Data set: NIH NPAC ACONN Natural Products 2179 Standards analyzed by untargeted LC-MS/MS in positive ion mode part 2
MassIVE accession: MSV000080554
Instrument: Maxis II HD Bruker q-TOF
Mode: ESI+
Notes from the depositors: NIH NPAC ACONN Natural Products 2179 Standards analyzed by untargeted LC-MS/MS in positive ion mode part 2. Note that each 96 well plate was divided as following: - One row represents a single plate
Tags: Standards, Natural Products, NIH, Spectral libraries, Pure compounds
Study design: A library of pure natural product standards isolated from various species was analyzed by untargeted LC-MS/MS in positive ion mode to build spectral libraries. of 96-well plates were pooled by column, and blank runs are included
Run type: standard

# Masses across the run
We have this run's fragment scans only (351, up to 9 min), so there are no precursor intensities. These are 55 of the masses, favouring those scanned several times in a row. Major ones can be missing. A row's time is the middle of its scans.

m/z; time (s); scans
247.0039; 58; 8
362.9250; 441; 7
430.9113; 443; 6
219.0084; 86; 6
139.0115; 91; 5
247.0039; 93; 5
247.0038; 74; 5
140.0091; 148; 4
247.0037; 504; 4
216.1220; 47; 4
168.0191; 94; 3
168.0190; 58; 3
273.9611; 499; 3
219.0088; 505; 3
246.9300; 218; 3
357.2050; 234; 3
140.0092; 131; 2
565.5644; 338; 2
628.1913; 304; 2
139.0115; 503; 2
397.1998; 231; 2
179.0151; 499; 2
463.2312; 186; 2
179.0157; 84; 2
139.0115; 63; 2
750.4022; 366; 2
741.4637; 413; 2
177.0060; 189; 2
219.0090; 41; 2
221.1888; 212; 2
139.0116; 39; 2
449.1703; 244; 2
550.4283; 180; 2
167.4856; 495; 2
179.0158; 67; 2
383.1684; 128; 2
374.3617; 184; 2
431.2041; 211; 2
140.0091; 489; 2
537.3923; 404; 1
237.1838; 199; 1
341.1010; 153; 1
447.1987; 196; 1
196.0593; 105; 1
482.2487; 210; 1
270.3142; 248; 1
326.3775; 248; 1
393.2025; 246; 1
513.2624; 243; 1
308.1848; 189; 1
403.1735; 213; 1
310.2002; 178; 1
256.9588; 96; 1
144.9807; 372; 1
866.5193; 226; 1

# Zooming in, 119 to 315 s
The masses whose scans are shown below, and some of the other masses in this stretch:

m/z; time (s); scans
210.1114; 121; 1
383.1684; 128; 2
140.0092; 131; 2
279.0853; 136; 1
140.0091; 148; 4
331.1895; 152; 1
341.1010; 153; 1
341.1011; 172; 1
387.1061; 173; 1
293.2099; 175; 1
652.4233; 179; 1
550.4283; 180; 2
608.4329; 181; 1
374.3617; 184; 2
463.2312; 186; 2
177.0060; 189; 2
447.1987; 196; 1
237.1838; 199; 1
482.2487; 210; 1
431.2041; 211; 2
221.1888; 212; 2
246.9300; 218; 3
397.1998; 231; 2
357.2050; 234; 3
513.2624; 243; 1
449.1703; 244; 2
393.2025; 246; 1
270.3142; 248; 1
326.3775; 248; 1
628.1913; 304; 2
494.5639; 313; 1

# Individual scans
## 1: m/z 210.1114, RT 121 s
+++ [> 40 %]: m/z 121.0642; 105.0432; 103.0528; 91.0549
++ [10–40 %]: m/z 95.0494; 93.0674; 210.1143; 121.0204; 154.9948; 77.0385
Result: Composition C11H16NO3+; not identified further.

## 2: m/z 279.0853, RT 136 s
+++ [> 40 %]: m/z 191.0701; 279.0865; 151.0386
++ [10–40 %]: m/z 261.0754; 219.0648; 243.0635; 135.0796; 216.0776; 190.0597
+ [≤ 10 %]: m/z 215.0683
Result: Composition C14H15O6+; not identified further. Likely class: Benzopyrans.

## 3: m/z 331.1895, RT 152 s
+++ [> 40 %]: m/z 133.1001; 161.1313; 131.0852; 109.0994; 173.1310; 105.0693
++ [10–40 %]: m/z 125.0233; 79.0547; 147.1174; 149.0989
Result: Composition C20H27O4+; not identified further.
Candidates for C20H28O5 [M+H-H2O]+, with the chance of each: C=C1CCC2C(C)(CO)C(O)CCC2(C)C1CC(=O)C1=CCOC1=O (14%) | something else (86%)

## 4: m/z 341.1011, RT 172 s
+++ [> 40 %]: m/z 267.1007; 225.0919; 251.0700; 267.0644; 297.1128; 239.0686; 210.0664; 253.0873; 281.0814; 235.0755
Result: Composition C19H17O6+; not identified further.
Candidates for C19H16O6 [M+H]+, with the chance of each: COc1cc2c(OC)c3c(c(-c4ccoc4)c2cc1OC)C(=O)OC3 (28%) | something else (72%)

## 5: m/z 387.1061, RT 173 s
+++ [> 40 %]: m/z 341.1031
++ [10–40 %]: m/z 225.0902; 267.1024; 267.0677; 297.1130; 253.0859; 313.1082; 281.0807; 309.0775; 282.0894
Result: C20H19O8+; most likely C20H18O8 as [M+H]+. No structure assigned.
Candidates for C20H18O8 [M+H]+, with the chance of each: Terphenolide, COc1cc(-c2ccc(O)cc2)c(OC)c(O)c1C1=CC(=O)OC1CC(=O)O (30%) | COc1c(C2=CC(=O)CC(OC)C(=O)O2)cc(O)c(-c2ccc(O)cc2)c1O (10%) | COc1cc(C2=CC(=O)OC2CC(=O)O)c(OC)c(O)c1-c1ccc(O)cc1 (4%) | something else (56%)

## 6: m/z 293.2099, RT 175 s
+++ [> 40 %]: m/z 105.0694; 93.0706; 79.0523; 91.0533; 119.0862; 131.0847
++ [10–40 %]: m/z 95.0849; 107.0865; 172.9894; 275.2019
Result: Composition C18H29O3+; not identified further.
Candidates, with the chance of each: COC(=O)C=CC(C)=CCC(O)C(C)=CCCC(C)C(C)O as [M+H-H2O]+ (10%) | 17beta-Hydroxy-2-oxa-5alpha-androstan-3-one, CC12CCC3C(CCC4CC(=O)OCC43C)C1CCC2O as [M+H]+ (9%) | something else (81%)

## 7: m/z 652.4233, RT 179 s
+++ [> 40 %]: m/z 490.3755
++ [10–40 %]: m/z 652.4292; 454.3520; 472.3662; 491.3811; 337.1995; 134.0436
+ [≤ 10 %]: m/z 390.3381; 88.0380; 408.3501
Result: Composition C32H62NO12+; not identified further.

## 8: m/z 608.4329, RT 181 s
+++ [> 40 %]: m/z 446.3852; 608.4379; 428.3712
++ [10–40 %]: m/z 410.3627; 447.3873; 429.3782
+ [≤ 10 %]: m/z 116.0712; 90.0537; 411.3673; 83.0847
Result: C31H62NO10+; most likely C31H61NO10 as [M+H]+. No structure assigned.

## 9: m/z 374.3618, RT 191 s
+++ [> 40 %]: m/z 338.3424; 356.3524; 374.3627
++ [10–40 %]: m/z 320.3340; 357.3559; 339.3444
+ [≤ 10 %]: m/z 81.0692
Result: C22H48NO3+; most likely C22H47NO3 as [M+H]+. No structure assigned.

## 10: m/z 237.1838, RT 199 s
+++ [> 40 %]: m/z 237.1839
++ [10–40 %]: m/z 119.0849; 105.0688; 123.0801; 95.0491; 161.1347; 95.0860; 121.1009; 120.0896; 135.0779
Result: Composition C15H25O2+; not identified further.
Candidates for C15H24O2 [M+H]+, with the chance of each: CC1=C(CO)C2(C)CCCC(C)(C)C2C(=O)C1 (14%) | something else (86%)

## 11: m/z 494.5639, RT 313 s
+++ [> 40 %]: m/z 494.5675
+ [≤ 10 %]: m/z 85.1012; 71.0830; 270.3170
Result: Composition C34H72N+; not identified further.

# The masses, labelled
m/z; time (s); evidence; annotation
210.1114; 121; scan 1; C11H16NO3+
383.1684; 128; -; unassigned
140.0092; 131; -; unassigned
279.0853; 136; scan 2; C14H15O6+
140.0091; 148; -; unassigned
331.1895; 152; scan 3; C20H27O4+
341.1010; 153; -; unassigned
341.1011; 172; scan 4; C19H17O6+
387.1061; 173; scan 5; probably C20H18O8 [M+H]+
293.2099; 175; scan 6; C18H29O3+
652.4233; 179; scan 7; C32H62NO12+
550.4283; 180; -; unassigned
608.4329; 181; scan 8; probably C31H61NO10 [M+H]+
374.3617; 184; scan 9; probably C22H47NO3 [M+H]+
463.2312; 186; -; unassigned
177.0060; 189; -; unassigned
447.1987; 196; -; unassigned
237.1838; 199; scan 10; C15H25O2+
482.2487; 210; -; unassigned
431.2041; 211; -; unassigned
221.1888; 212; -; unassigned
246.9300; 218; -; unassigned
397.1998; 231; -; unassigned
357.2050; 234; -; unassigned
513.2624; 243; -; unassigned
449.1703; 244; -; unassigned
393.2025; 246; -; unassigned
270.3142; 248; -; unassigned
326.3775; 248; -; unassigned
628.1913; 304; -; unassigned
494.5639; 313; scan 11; C34H72N+